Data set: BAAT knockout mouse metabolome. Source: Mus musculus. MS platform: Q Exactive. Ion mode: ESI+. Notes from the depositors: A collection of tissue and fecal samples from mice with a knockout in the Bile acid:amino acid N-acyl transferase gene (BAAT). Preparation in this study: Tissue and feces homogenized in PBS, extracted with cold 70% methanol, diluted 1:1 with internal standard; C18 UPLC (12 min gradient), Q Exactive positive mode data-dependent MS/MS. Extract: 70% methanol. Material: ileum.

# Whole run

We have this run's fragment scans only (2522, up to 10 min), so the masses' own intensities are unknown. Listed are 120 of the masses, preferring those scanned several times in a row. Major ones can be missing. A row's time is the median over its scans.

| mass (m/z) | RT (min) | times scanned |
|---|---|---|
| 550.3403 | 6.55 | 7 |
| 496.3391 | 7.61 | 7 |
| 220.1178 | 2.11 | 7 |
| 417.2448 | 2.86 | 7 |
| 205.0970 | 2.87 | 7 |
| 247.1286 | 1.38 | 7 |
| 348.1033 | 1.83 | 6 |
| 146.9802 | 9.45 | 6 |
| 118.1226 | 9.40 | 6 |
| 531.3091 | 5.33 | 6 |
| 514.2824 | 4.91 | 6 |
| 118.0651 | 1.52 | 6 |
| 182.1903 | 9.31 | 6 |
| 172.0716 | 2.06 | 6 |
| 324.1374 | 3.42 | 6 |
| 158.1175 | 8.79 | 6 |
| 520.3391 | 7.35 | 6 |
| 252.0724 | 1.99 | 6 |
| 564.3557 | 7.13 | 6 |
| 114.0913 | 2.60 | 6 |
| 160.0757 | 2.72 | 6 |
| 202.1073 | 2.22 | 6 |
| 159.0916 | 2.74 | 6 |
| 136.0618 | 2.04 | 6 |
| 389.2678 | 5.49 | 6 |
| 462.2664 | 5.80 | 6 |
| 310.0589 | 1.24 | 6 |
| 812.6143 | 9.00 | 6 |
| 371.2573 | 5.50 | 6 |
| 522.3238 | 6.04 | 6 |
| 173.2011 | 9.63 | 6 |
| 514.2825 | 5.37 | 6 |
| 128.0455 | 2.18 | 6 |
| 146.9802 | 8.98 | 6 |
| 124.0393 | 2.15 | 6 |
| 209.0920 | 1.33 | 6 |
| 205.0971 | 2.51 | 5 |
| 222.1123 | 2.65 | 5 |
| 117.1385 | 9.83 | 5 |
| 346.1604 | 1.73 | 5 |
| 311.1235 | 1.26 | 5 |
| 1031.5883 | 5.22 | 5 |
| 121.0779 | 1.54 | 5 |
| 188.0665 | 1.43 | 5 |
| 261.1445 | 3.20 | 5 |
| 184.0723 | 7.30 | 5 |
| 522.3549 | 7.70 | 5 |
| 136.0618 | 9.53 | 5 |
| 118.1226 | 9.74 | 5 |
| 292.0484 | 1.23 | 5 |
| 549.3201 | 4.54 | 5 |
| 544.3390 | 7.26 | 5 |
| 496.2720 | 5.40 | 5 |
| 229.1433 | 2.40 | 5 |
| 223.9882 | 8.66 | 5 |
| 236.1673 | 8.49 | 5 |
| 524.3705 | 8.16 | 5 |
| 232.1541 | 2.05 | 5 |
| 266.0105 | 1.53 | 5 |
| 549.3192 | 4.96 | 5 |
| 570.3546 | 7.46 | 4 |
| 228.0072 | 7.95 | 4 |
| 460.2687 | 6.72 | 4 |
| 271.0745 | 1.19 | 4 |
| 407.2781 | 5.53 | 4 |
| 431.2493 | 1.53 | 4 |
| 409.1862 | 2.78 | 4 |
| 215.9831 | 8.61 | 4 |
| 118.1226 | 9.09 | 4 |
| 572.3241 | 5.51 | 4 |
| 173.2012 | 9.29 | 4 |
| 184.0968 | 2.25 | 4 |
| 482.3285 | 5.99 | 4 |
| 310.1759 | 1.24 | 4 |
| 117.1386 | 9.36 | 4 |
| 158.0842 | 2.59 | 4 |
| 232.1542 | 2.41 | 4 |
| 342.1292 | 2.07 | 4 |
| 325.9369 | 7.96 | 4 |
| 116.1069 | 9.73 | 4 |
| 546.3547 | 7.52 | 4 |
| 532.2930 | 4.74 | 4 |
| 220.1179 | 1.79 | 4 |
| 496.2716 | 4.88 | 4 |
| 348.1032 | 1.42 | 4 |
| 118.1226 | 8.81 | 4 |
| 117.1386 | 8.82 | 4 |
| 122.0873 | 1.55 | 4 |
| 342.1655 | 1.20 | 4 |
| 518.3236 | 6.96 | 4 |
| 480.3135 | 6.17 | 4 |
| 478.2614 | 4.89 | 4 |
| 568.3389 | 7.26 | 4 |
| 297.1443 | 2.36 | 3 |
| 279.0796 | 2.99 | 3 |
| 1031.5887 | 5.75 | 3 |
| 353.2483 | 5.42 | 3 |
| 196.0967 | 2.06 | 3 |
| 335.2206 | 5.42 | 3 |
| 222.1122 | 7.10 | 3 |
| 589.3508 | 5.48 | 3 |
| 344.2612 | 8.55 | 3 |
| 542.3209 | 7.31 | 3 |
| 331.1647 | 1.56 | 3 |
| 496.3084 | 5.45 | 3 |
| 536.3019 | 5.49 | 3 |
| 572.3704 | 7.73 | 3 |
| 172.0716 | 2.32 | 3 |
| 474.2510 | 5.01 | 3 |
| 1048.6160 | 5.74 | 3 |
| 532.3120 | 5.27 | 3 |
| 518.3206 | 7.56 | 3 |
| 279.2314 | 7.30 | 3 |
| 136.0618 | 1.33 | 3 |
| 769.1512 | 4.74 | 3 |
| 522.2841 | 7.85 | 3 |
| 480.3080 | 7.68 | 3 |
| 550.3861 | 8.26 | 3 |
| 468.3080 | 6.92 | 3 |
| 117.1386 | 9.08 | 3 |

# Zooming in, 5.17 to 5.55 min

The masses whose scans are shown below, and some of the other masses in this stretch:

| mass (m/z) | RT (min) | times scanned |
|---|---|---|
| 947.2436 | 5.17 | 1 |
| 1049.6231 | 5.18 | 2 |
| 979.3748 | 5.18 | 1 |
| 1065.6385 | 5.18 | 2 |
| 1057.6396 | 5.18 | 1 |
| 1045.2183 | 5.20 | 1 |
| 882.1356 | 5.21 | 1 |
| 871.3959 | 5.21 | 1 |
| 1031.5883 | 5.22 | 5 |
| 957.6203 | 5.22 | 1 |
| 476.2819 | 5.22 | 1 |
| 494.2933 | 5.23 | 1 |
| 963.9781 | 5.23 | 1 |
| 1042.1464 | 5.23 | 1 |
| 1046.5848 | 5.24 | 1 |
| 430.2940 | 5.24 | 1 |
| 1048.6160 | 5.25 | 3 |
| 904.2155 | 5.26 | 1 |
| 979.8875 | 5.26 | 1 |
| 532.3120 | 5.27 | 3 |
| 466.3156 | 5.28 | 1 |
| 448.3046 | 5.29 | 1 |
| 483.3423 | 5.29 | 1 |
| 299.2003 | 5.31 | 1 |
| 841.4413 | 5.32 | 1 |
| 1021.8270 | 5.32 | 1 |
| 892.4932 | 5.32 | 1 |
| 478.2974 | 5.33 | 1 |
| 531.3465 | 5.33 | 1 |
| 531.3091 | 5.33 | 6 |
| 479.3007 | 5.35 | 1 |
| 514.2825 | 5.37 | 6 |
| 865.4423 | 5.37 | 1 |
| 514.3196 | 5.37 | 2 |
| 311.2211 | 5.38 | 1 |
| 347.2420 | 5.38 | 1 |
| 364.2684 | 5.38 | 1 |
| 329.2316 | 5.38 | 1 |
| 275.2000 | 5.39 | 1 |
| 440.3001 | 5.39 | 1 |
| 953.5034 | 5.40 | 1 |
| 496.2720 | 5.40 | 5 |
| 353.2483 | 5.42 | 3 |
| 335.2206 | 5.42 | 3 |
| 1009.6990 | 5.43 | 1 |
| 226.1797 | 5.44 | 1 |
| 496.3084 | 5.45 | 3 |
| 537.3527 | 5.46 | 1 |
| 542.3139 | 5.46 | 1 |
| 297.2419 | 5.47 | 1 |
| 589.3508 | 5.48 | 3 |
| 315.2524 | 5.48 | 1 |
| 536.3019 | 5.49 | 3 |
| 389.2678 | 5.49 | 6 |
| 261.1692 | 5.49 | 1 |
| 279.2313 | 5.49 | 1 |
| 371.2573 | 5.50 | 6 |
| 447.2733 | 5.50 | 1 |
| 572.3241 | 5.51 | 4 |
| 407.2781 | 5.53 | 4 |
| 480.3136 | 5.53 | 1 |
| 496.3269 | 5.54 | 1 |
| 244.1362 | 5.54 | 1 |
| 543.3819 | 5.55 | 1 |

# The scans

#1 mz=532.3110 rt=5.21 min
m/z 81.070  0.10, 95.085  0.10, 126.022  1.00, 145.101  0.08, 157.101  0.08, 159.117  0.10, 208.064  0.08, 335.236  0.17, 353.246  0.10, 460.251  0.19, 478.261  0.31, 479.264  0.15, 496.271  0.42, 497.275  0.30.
Likely formula C26H43NO7S ([M+NH4]+, ion C26H47N2O7S+). Class: Steroids and steroid derivatives. What was isolated is the M+1 isotope of that ion.

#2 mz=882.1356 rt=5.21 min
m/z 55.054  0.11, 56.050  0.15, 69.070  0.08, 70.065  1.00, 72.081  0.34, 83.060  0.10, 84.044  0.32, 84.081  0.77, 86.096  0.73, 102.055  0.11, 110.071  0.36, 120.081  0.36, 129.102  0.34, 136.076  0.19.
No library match. No confident formula. Fragments with one fitting formula: 136.076 C8H10NO+, 129.102 C6H13N2O+, 120.081 C8H10N+, 110.071 C5H8N3+, 102.055 C4H8NO2+, 86.096 C5H12N+, 84.081 C5H10N+, 84.044 C4H6NO+, 83.060 C4H7N2+, 72.081 C4H10N+, 70.065 C4H8N+, 69.070 C5H9+, 56.050 C3H6N+, 55.054 C4H7+. Often a marker: 136.076 (tyrosine immonium), 120.081 (phenylalanine immonium), 110.071 (histidine immonium); isomers are possible.

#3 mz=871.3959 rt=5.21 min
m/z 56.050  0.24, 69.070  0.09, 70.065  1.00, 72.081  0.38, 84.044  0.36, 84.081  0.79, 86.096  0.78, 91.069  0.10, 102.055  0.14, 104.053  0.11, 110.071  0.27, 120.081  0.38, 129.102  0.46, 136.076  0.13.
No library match. No confident formula. Fragments with one fitting formula: 136.076 C8H10NO+, 129.102 C6H13N2O+, 120.081 C8H10N+, 110.071 C5H8N3+, 102.055 C4H8NO2+, 86.096 C5H12N+, 84.081 C5H10N+, 84.044 C4H6NO+, 72.081 C4H10N+, 70.065 C4H8N+, 69.070 C5H9+, 56.050 C3H6N+. Often a marker: 120.081 (phenylalanine immonium), 110.071 (histidine immonium), 86.096 (leucine or isoleucine immonium); isomers are possible.

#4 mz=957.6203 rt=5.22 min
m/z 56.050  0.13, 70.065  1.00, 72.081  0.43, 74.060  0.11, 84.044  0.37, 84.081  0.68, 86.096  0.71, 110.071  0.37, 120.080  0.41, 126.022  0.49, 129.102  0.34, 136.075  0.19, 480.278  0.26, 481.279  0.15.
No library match. No confident formula. Fragments with one fitting formula: 136.075 C8H10NO+, 129.102 C6H13N2O+, 120.080 C8H10N+, 110.071 C5H8N3+, 86.096 C5H12N+, 84.081 C5H10N+, 84.044 C4H6NO+, 74.060 C3H8NO+, 72.081 C4H10N+, 70.065 C4H8N+, 56.050 C3H6N+. Often a marker: 136.075 (tyrosine immonium), 120.080 (phenylalanine immonium), 110.071 (histidine immonium); isomers are possible.

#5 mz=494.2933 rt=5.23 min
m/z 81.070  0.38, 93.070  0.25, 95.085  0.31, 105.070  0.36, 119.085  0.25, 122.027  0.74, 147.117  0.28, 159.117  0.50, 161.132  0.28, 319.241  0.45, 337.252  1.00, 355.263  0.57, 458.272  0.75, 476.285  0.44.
Likely Cys-CA, CC(CCC(=O)NC(CS)C(=O)O)C1CCC2C3C(O)CC4CC(O)CCC4(C)C3CC(O)C12C or a close isomer (C27H45NO6S, [M+H-H2O]+). Class: Steroids and steroid derivatives.
Assigned peaks:
- 81.070 C6H9+
- 93.070 C7H9+
- 95.085 C7H11+
- 105.070 C8H9+
- 119.085 C9H11+
- 122.027 C3H8NO2S+
- 147.117 C11H15+
- 159.117 C12H15+
- 161.132 C12H17+
- 319.241 C24H31+
- 337.252 C24H33O+
- 355.263 C24H35O2+
- 458.272 C27H40NO3S+
Candidates, with the chance of each:
- Cys-CA, CC(CCC(=O)NC(CS)C(=O)O)C1CCC2C3C(O)CC4CC(O)CCC4(C)C3CC(O)C12C as [M+H-H2O]+ 0.09
- CC(CCC(=O)NC(CS)C(=O)O)C1CCC2C3C=CC4CC(O)CCC4(C)C3CC(O)C12C as [M+H]+ (in silico) 0.03
- not listed 0.88

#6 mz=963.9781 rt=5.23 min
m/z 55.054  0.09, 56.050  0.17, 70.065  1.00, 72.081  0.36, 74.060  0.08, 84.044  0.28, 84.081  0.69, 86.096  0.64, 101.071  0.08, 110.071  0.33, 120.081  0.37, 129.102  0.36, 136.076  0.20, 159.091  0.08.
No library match. No confident formula. Fragments with one fitting formula: 159.091 C10H11N2+, 136.076 C8H10NO+, 129.102 C6H13N2O+, 120.081 C8H10N+, 110.071 C5H8N3+, 101.071 C4H9N2O+, 86.096 C5H12N+, 84.081 C5H10N+, 84.044 C4H6NO+, 74.060 C3H8NO+, 72.081 C4H10N+, 70.065 C4H8N+, 56.050 C3H6N+, 55.054 C4H7+. Often a marker: 136.076 (tyrosine immonium), 120.081 (phenylalanine immonium), 110.071 (histidine immonium); isomers are possible.

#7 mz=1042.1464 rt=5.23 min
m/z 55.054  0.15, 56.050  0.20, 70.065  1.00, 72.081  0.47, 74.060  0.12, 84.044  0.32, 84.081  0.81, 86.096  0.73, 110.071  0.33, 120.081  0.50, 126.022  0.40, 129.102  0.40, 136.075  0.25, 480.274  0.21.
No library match. No confident formula. Fragments with one fitting formula: 136.075 C8H10NO+, 129.102 C6H13N2O+, 120.081 C8H10N+, 110.071 C5H8N3+, 86.096 C5H12N+, 84.081 C5H10N+, 84.044 C4H6NO+, 74.060 C3H8NO+, 72.081 C4H10N+, 70.065 C4H8N+, 56.050 C3H6N+, 55.054 C4H7+. Often a marker: 136.075 (tyrosine immonium), 120.081 (phenylalanine immonium), 110.071 (histidine immonium); isomers are possible.

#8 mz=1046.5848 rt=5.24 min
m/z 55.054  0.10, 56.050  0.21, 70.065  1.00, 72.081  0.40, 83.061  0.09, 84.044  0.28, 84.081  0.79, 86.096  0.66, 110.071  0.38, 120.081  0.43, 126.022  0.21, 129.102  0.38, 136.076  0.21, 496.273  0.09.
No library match. No confident formula. Fragments with one fitting formula: 136.076 C8H10NO+, 129.102 C6H13N2O+, 120.081 C8H10N+, 110.071 C5H8N3+, 86.096 C5H12N+, 84.081 C5H10N+, 84.044 C4H6NO+, 83.061 C4H7N2+, 72.081 C4H10N+, 70.065 C4H8N+, 56.050 C3H6N+, 55.054 C4H7+. Often a marker: 136.076 (tyrosine immonium), 120.081 (phenylalanine immonium), 110.071 (histidine immonium); isomers are possible.

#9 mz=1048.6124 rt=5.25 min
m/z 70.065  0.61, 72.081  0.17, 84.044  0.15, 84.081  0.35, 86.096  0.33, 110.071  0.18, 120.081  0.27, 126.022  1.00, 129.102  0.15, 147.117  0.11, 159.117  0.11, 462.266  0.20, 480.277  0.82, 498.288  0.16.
Tentative composition C52H94N3O14S2+. This ion alone may not settle the call.
Assigned peaks:
- 70.065 C4H8N+
- 72.081 C4H10N+
- 84.044 C4H6NO+
- 84.081 C5H10N+
- 86.096 C5H12N+
- 110.071 C5H8N3+
- 120.081 C8H10N+
- 126.022 C2H8NO3S+
- 129.102 C6H13N2O+
- 147.117 C11H15+
- 159.117 C12H15+
- 480.277 C26H42NO5S+

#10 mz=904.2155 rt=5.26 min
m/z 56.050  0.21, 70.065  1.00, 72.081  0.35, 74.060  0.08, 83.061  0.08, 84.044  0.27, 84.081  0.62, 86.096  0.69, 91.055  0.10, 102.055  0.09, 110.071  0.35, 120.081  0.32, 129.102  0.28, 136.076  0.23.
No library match. No confident formula. Fragments with one fitting formula: 136.076 C8H10NO+, 129.102 C6H13N2O+, 120.081 C8H10N+, 110.071 C5H8N3+, 102.055 C4H8NO2+, 91.055 C7H7+, 86.096 C5H12N+, 84.081 C5H10N+, 84.044 C4H6NO+, 83.061 C4H7N2+, 74.060 C3H8NO+, 72.081 C4H10N+, 70.065 C4H8N+, 56.050 C3H6N+. Often a marker: 136.076 (tyrosine immonium), 120.081 (phenylalanine immonium), 110.071 (histidine immonium); isomers are possible.

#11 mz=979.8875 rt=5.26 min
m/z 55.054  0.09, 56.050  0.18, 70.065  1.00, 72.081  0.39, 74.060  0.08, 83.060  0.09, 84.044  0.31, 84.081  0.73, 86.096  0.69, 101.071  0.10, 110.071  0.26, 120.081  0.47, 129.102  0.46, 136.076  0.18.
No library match. No confident formula. Fragments with one fitting formula: 136.076 C8H10NO+, 129.102 C6H13N2O+, 120.081 C8H10N+, 110.071 C5H8N3+, 101.071 C4H9N2O+, 86.096 C5H12N+, 84.081 C5H10N+, 84.044 C4H6NO+, 83.060 C4H7N2+, 74.060 C3H8NO+, 72.081 C4H10N+, 70.065 C4H8N+, 56.050 C3H6N+, 55.054 C4H7+. Often a marker: 136.076 (tyrosine immonium), 120.081 (phenylalanine immonium), 110.071 (histidine immonium); isomers are possible.

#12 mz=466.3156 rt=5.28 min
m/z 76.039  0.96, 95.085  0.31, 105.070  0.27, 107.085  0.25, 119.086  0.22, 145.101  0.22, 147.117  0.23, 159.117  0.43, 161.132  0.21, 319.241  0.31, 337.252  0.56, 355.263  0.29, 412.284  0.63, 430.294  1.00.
C26H43NO6, seen as [M+H]+. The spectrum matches glycocholic acid, CC(CCC(=O)NCC(=O)O)C1CCC2C3C(O)CC4CC(O)CCC4(C)C3CC(O)C12C (MSI level 2). Ambiguous: glycohyocholic acid (CC(CCC(=O)NCC(=O)O)C1CCC2C3C(O)C(O)C4CC(O)CCC4(C)C3CCC12C) fits too. (Lipids and lipid-like molecules / Steroids and steroid derivatives).
Assigned peaks:
- 76.039 C2H6NO2+
- 95.085 C7H11+
- 105.070 C8H9+
- 107.085 C8H11+
- 119.086 C9H11+
- 145.101 C11H13+
- 147.117 C11H15+
- 159.117 C12H15+
- 161.132 C12H17+
- 319.241 C24H31+
- 337.252 C24H33O+
- 412.284 C26H38NO3+
- 430.294 C26H40NO4+

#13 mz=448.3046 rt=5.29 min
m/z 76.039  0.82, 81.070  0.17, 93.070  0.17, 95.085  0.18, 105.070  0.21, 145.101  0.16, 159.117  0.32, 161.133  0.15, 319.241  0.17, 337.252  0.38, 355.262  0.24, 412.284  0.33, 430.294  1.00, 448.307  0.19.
Elutes with scan 12, and the two masses fit one molecule, C26H43NO6, as [M+H]+ there and [M+H-H2O]+ here. Tentatively glycocholic acid, CC(CCC(=O)NCC(=O)O)C1CCC2C3C(O)CC4CC(O)CCC4(C)C3CC(O)C12C (C26H43NO6, [M+H-H2O]+). Class: Steroids and steroid derivatives.
Assigned peaks:
- 76.039 C2H6NO2+
- 81.070 C6H9+
- 93.070 C7H9+
- 95.085 C7H11+
- 105.070 C8H9+
- 145.101 C11H13+
- 159.117 C12H15+
- 161.133 C12H17+
- 319.241 C24H31+
- 337.252 C24H33O+
- 355.262 C24H35O2+
- 412.284 C26H38NO3+
- 430.294 C26H40NO4+
- 448.307 C26H42NO5+ precursor
Candidates for C26H43NO6 [M+H-H2O]+, with the chance of each:
- glycocholic acid, CC(CCC(=O)NCC(=O)O)C1CCC2C3C(O)CC4CC(O)CCC4(C)C3CC(O)C12C 0.60
- CC(CCC(=O)NCC(=O)O)C1CCC2C3(O)CCC4CC(O)CCC4(C)C3CC(O)C12C 0.05
- not listed 0.35

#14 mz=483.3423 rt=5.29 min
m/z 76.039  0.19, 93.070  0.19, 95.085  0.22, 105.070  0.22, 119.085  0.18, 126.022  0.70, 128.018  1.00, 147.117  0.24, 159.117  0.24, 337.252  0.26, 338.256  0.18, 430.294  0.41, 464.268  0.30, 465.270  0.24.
Appears at about the same time as scan 12, and the two masses fit one molecule, C26H43NO6, as [M+H]+ there and [M+NH4]+ here. The ion is then C26H47N2O6+.
Assigned peaks:
- 76.039 C2H6NO2+
- 93.070 C7H9+
- 95.085 C7H11+
- 105.070 C8H9+
- 119.085 C9H11+
- 147.117 C11H15+
- 159.117 C12H15+
- 337.252 C24H33O+
- 338.256 C19H34N2O3+•
- 430.294 C26H40NO4+

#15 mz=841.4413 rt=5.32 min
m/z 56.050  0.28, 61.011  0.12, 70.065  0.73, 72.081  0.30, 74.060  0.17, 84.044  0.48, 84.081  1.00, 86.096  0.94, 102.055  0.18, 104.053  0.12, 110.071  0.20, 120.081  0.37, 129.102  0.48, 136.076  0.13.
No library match. No confident formula. Fragments with one fitting formula: 136.076 C8H10NO+, 129.102 C6H13N2O+, 120.081 C8H10N+, 110.071 C5H8N3+, 102.055 C4H8NO2+, 86.096 C5H12N+, 84.081 C5H10N+, 84.044 C4H6NO+, 74.060 C3H8NO+, 72.081 C4H10N+, 70.065 C4H8N+, 56.050 C3H6N+. Often a marker: 120.081 (phenylalanine immonium), 110.071 (histidine immonium), 86.096 (leucine or isoleucine immonium); isomers are possible.

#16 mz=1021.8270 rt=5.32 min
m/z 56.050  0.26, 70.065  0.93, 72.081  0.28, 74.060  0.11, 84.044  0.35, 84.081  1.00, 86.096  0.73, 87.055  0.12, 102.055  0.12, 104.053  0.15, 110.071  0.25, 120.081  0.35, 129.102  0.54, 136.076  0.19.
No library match. No confident formula. Fragments with one fitting formula: 136.076 C8H10NO+, 129.102 C6H13N2O+, 120.081 C8H10N+, 110.071 C5H8N3+, 102.055 C4H8NO2+, 87.055 C3H7N2O+, 86.096 C5H12N+, 84.081 C5H10N+, 84.044 C4H6NO+, 74.060 C3H8NO+, 72.081 C4H10N+, 70.065 C4H8N+, 56.050 C3H6N+. Often a marker: 136.076 (tyrosine immonium), 120.081 (phenylalanine immonium), 110.071 (histidine immonium); isomers are possible.

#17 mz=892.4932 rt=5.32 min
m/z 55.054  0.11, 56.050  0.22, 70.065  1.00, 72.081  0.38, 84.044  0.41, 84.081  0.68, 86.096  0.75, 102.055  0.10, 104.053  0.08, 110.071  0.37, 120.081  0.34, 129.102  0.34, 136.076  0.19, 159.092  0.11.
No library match. No confident formula. Fragments with one fitting formula: 159.092 C10H11N2+, 136.076 C8H10NO+, 129.102 C6H13N2O+, 120.081 C8H10N+, 110.071 C5H8N3+, 102.055 C4H8NO2+, 86.096 C5H12N+, 84.081 C5H10N+, 84.044 C4H6NO+, 72.081 C4H10N+, 70.065 C4H8N+, 56.050 C3H6N+, 55.054 C4H7+. Often a marker: 136.076 (tyrosine immonium), 120.081 (phenylalanine immonium), 110.071 (histidine immonium); isomers are possible.

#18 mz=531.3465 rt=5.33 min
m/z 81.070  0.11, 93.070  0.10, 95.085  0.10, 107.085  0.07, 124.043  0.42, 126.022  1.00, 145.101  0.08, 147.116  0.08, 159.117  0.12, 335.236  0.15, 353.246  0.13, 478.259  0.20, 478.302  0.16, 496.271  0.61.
Tentative composition C27H51N2O6S+.
Assigned peaks:
- 81.070 C6H9+
- 93.070 C7H9+
- 95.085 C7H11+
- 107.085 C8H11+
- 124.043 C3H10NO2S+
- 126.022 C2H8NO3S+
- 145.101 C11H13+
- 147.116 C11H15+
- 159.117 C12H15+
Candidates for C27H47NO6S [M+NH4]+, with the chance of each:
- CC(CCC(=O)NCCS(=O)(=O)O)C1CCC2C3C(CCC12C)C1(C)CCC(O)CC1CC3(C)O 0.28
- CC(CCC(=O)NCCS(=O)(=O)O)C1CCC2C3CCC4CC(O)CC(C)C4(C)C3CC(O)C12C 0.10
- CC(CCC(=O)NCCS(=O)(=O)O)C1CCC2C3C(O)C(C)C4CC(O)CCC4(C)C3CCC12C 0.09
- CC(CCC(=O)NCCS(=O)(=O)O)C1CCC2C3C(O)CC4(C)CC(O)CCC4(C)C3CCC12C 0.03
- not listed 0.50

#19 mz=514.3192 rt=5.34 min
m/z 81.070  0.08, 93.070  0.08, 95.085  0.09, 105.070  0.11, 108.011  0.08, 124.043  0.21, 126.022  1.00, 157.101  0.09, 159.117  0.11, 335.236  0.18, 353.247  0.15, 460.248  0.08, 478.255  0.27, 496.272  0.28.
Tentative composition C27H48NO6S+. Class: Steroids and steroid derivatives.
Assigned peaks:
- 81.070 C6H9+
- 93.070 C7H9+
- 95.085 C7H11+
- 105.070 C8H9+
- 108.011 C2H6NO2S+
- 124.043 C3H10NO2S+
- 126.022 C2H8NO3S+
- 157.101 C12H13+
- 159.117 C12H15+
- 335.236 C24H31O+
- 353.247 C24H33O2+
Candidates for C27H47NO6S [M+H]+, with the chance of each:
- CC(CCC(=O)NCCS(=O)(=O)O)C1CCC2C3C(CCC12C)C1(C)CCC(O)CC1CC3(C)O 0.25
- CC(CCC(=O)NCCS(=O)(=O)O)C1CCC2C3CCC4CC(O)CC(C)C4(C)C3CC(O)C12C 0.06
- CC(CCC(=O)NCCS(=O)(=O)O)C1CCC2C3C(O)C(C)C4CC(O)CCC4(C)C3CCC12C 0.06
- CC(CCC(=O)NCCS(=O)(=O)O)C1CCC2C3C(O)CC4(C)CC(O)CCC4(C)C3CCC12C 0.04
- not listed 0.59

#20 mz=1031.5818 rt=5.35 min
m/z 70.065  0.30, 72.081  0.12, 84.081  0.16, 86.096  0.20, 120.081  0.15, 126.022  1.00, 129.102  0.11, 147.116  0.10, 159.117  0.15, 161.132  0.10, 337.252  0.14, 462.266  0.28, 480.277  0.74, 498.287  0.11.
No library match. No confident formula. Fragments with one fitting formula: 161.132 C12H17+, 159.117 C12H15+, 147.116 C11H15+, 129.102 C6H13N2O+, 120.081 C8H10N+, 86.096 C5H12N+, 84.081 C5H10N+, 72.081 C4H10N+, 70.065 C4H8N+. Often a marker: 86.096 (leucine or isoleucine immonium), 84.081 (lysine or pipecolate immonium), 70.065 (proline immonium); isomers are possible.

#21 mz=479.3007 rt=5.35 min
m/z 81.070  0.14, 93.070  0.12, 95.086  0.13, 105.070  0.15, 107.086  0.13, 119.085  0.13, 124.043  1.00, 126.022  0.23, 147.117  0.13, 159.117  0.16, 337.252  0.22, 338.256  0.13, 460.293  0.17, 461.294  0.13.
Tentative composition C27H44NO4S+. What was isolated is the M+1 isotope of that ion.

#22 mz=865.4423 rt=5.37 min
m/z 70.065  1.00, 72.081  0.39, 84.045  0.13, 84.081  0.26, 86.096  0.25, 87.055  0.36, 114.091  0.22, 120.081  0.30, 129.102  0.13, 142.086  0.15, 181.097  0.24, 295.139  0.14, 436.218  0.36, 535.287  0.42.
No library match. No confident formula. Fragments with one fitting formula: 142.086 C7H12NO2+, 129.102 C6H13N2O+, 120.081 C8H10N+, 114.091 C6H12NO+, 87.055 C3H7N2O+, 86.096 C5H12N+, 84.081 C5H10N+, 84.045 C4H6NO+, 72.081 C4H10N+, 70.065 C4H8N+. Often a marker: 120.081 (phenylalanine immonium), 86.096 (leucine or isoleucine immonium), 84.081 (lysine or pipecolate immonium); isomers are possible.

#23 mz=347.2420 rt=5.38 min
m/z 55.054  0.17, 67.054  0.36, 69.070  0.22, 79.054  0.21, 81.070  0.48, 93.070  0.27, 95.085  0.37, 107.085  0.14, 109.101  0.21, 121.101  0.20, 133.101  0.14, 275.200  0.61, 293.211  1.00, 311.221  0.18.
Likely formula C18H34O6 ([M+H]+, ion C18H35O6+). Class: Fatty Acyls.
Assigned peaks:
- 55.054 C4H7+
- 67.054 C5H7+
- 69.070 C5H9+
- 79.054 C6H7+
- 81.070 C6H9+
- 93.070 C7H9+
- 95.085 C7H11+
- 107.085 C8H11+
- 109.101 C8H13+
- 121.101 C9H13+
- 133.101 C10H13+
- 275.200 C18H27O2+
- 293.211 C18H29O3+
- 311.221 C18H31O4+

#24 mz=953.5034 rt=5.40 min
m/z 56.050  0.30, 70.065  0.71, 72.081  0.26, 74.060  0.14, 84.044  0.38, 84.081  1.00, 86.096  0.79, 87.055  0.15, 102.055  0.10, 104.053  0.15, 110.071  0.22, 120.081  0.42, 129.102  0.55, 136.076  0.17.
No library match. No confident formula. Fragments with one fitting formula: 136.076 C8H10NO+, 129.102 C6H13N2O+, 120.081 C8H10N+, 110.071 C5H8N3+, 102.055 C4H8NO2+, 87.055 C3H7N2O+, 86.096 C5H12N+, 84.081 C5H10N+, 84.044 C4H6NO+, 74.060 C3H8NO+, 72.081 C4H10N+, 70.065 C4H8N+, 56.050 C3H6N+. Often a marker: 136.076 (tyrosine immonium), 120.081 (phenylalanine immonium), 110.071 (histidine immonium); isomers are possible.

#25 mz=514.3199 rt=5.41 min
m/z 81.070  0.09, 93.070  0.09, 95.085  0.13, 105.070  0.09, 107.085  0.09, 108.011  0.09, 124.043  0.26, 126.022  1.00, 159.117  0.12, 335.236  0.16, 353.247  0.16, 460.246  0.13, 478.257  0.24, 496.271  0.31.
Tentative composition C27H48NO6S+. Class: Steroids and steroid derivatives.
Assigned peaks:
- 81.070 C6H9+
- 93.070 C7H9+
- 95.085 C7H11+
- 105.070 C8H9+
- 107.085 C8H11+
- 108.011 C2H6NO2S+
- 124.043 C3H10NO2S+
- 126.022 C2H8NO3S+
- 159.117 C12H15+
- 335.236 C24H31O+
- 353.247 C24H33O2+
Candidates for C27H47NO6S [M+H]+, with the chance of each:
- CC(CCC(=O)NCCS(=O)(=O)O)C1CCC2C3C(CCC12C)C1(C)CCC(O)CC1CC3(C)O 0.25
- CC(CCC(=O)NCCS(=O)(=O)O)C1CCC2C3CCC4CC(O)CC(C)C4(C)C3CC(O)C12C 0.06
- CC(CCC(=O)NCCS(=O)(=O)O)C1CCC2C3C(O)C(C)C4CC(O)CCC4(C)C3CCC12C 0.06
- CC(CCC(=O)NCCS(=O)(=O)O)C1CCC2C3C(O)CC4(C)CC(O)CCC4(C)C3CCC12C 0.04
- not listed 0.59

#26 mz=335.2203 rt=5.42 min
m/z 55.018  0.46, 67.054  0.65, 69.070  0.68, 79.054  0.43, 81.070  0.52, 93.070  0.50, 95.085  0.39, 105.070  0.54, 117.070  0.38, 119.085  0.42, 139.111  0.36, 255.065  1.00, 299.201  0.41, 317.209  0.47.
The ion is C20H31O4+.
Assigned peaks:
- 55.018 C3H3O+
- 67.054 C5H7+
- 69.070 C5H9+
- 79.054 C6H7+
- 81.070 C6H9+
- 93.070 C7H9+
- 95.085 C7H11+
- 105.070 C8H9+
- 117.070 C9H9+
- 119.085 C9H11+
- 139.111 C9H15O+
- 299.201 C20H27O2+
Candidates for C20H32O5 [M+H-H2O]+, with the chance of each:
- PGI2, CCCCCC(O)C=CC1C(O)CC2OC(=CCCCC(=O)O)CC21 0.17
- CCCCCC(O)C=CC1C(O)CC2COC(=CCCCC(=O)O)C21 0.17
- not listed 0.66

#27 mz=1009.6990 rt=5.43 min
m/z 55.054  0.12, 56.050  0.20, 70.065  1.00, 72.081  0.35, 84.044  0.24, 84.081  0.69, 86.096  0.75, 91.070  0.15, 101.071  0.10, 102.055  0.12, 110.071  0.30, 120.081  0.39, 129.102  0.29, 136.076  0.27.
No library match. No confident formula. Fragments with one fitting formula: 136.076 C8H10NO+, 129.102 C6H13N2O+, 120.081 C8H10N+, 110.071 C5H8N3+, 102.055 C4H8NO2+, 101.071 C4H9N2O+, 86.096 C5H12N+, 84.081 C5H10N+, 84.044 C4H6NO+, 72.081 C4H10N+, 70.065 C4H8N+, 56.050 C3H6N+, 55.054 C4H7+. Often a marker: 136.076 (tyrosine immonium), 120.081 (phenylalanine immonium), 110.071 (histidine immonium); isomers are possible.

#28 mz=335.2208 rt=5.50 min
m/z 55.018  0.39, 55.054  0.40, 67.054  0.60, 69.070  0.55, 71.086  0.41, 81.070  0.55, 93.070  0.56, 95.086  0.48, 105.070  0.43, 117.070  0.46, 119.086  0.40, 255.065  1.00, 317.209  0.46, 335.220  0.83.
The ion is C20H31O4+.
Assigned peaks:
- 55.018 C3H3O+
- 55.054 C4H7+
- 67.054 C5H7+
- 69.070 C5H9+
- 71.086 C5H11+
- 81.070 C6H9+
- 93.070 C7H9+
- 95.086 C7H11+
- 105.070 C8H9+
- 117.070 C9H9+
- 119.086 C9H11+
- 335.220 C20H31O4+ precursor
Candidates for C20H32O5 [M+H-H2O]+, with the chance of each:
- PGI2, CCCCCC(O)C=CC1C(O)CC2OC(=CCCCC(=O)O)CC21 0.18
- CCCCCC(O)C=CC1C(O)CC2COC(=CCCCC(=O)O)C21 0.18
- not listed 0.64

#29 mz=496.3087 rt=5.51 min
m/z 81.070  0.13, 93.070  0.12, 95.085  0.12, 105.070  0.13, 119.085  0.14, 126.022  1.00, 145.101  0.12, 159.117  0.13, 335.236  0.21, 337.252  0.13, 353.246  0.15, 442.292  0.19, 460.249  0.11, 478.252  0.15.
Tentative composition C27H46NO5S+.
Assigned peaks:
- 81.070 C6H9+
- 93.070 C7H9+
- 95.085 C7H11+
- 105.070 C8H9+
- 119.085 C9H11+
- 126.022 C2H8NO3S+
- 145.101 C11H13+
- 159.117 C12H15+
- 335.236 C24H31O+
- 337.252 C24H33O+
- 353.246 C24H33O2+
Candidates, with the chance of each:
- CC(CCC(=O)NCCS(=O)(=O)O)C1CCC2C3CCC4CC(C=O)CCC4(C)C3CCC12C as [M+H]+ (in silico) 0.06
- CC(CCC(=O)NCCS(=O)(=O)O)C1CCC2C3C(O)C(C)C4CC(O)CCC4(C)C3CCC12C as [M+H-H2O]+ 0.05
- CC(CCC(=O)NCCS(=O)(=O)O)C1CCC2C3C(CCC12C)C1(C)CCC(O)CC1CC3(C)O as [M+H-H2O]+ 0.04
- not listed 0.85

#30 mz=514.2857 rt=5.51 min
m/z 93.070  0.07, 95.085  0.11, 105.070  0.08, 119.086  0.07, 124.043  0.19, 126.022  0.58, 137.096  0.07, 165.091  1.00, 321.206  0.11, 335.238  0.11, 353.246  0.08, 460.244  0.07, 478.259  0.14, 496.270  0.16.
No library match. No confident formula. Fragments with one fitting formula: 137.096 C9H13O+, 119.086 C9H11+, 105.070 C8H9+, 95.085 C7H11+, 93.070 C7H9+.

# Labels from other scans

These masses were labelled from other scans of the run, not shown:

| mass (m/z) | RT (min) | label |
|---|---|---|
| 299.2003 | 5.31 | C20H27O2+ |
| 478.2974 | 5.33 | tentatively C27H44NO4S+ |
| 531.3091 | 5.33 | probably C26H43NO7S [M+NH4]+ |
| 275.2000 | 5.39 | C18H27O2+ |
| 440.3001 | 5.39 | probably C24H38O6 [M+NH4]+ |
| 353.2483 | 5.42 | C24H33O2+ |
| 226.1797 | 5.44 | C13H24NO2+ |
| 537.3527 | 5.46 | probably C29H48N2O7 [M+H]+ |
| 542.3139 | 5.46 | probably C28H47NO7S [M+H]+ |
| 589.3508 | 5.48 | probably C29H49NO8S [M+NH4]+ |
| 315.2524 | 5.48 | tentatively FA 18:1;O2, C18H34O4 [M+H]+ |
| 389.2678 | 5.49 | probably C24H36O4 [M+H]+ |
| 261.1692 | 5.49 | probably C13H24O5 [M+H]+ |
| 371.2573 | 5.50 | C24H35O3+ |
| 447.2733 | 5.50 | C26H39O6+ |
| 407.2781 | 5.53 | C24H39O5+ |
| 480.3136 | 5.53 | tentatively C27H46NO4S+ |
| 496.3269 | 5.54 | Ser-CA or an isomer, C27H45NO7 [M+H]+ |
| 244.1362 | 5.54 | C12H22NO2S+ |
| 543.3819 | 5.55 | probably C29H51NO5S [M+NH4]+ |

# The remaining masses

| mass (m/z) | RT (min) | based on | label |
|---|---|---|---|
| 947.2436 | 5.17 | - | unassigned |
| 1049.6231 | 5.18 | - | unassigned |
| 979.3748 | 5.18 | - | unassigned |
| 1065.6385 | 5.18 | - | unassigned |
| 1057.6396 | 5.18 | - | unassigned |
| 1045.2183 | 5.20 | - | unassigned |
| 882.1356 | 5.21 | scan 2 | unassigned |
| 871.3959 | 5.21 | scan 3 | unassigned |
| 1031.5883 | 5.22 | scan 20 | unassigned |
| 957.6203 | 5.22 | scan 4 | unassigned |
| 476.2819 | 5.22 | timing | probably [M+H-2H2O]+ of the molecule that gives 494.2933 (likely Cys-CA or an isomer) |
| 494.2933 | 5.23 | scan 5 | likely Cys-CA or an isomer, C27H45NO6S [M+H-H2O]+ |
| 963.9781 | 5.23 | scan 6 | unassigned |
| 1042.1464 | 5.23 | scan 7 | unassigned |
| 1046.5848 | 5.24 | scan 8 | unassigned |
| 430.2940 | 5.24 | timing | probably [M+H-2H2O]+ of the molecule that gives 466.3156 (putatively glycocholic acid or an isomer) |
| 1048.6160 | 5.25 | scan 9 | tentatively C52H94N3O14S2+ |
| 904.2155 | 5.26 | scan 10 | unassigned |
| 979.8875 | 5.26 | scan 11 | unassigned |
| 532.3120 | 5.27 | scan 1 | perhaps an isotope peak of C26H47N2O7S+ |
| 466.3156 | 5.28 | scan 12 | putatively glycocholic acid or an isomer, C26H43NO6 [M+H]+ |
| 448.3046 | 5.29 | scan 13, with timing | probably [M+H-H2O]+ of the molecule that gives 466.3156 (putatively glycocholic acid or an isomer) |
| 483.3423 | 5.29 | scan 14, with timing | probably [M+NH4]+ of the molecule that gives 466.3156 (putatively glycocholic acid or an isomer) |
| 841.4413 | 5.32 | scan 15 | unassigned |
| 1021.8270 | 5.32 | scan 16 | unassigned |
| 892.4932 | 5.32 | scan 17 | unassigned |
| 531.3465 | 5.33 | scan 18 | tentatively C27H51N2O6S+ |
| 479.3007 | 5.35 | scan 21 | perhaps an isotope peak of C27H44NO4S+ |
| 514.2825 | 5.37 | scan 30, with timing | probably [M+H]+ of the molecule that gives 531.3091 (C26H43NO7S) |
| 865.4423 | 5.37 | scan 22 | unassigned |
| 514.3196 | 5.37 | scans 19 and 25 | tentatively C27H48NO6S+ |
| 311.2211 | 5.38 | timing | probably [M+H-2H2O]+ of the molecule that gives 347.2420 (C18H34O6) |
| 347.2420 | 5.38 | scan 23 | probably C18H34O6 [M+H]+ |
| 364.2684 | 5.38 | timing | probably [M+NH4]+ of the molecule that gives 347.2420 (C18H34O6) |
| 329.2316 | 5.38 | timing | probably [M+H-H2O]+ of the molecule that gives 347.2420 (C18H34O6) |
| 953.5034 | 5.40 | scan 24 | unassigned |
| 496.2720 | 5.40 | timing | probably [M+H-H2O]+ of the molecule that gives 531.3091 (C26H43NO7S) |
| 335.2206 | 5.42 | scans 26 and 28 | C20H31O4+ |
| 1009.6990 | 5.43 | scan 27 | unassigned |
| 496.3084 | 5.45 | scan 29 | tentatively C27H46NO5S+ |
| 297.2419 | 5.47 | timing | probably [M+H-H2O]+ of the molecule that gives 315.2524 (tentatively FA 18:1;O2) |
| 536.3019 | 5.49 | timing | probably [M+H-2H2O]+ of the molecule that gives 589.3508 (C29H49NO8S) |
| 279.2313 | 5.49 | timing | probably [M+H-2H2O]+ of the molecule that gives 315.2524 (tentatively FA 18:1;O2) |
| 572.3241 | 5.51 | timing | probably [M+H]+ of the molecule that gives 589.3508 (C29H49NO8S) |

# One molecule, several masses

- At 5.23 min, 2 masses probably come from one molecule, likely Cys-CA or an isomer (C27H45NO6S): 494.2933 [M+H-H2O]+ and 476.2819 [M+H-2H2O]+.
- At 5.28 min, 4 masses probably come from one molecule, putatively glycocholic acid or an isomer (C26H43NO6): 466.3156 [M+H]+, 483.3423 [M+NH4]+, 448.3046 [M+H-H2O]+ and 430.2940 [M+H-2H2O]+.
- At 5.33 min, 3 masses probably come from one molecule, C26H43NO7S: 531.3091 [M+NH4]+, 514.2825 [M+H]+ and 496.2720 [M+H-H2O]+.
- At 5.38 min, 4 masses probably come from one molecule, C18H34O6: 347.2420 [M+H]+, 364.2684 [M+NH4]+, 329.2316 [M+H-H2O]+ and 311.2211 [M+H-2H2O]+.
- At 5.48 min, 3 masses probably come from one molecule, C29H49NO8S: 589.3508 [M+NH4]+, 572.3241 [M+H]+ and 536.3019 [M+H-2H2O]+.
- At 5.48 min, 3 masses probably come from one molecule, tentatively FA 18:1;O2 (C18H34O4): 315.2524 [M+H]+, 297.2419 [M+H-H2O]+ and 279.2313 [M+H-2H2O]+.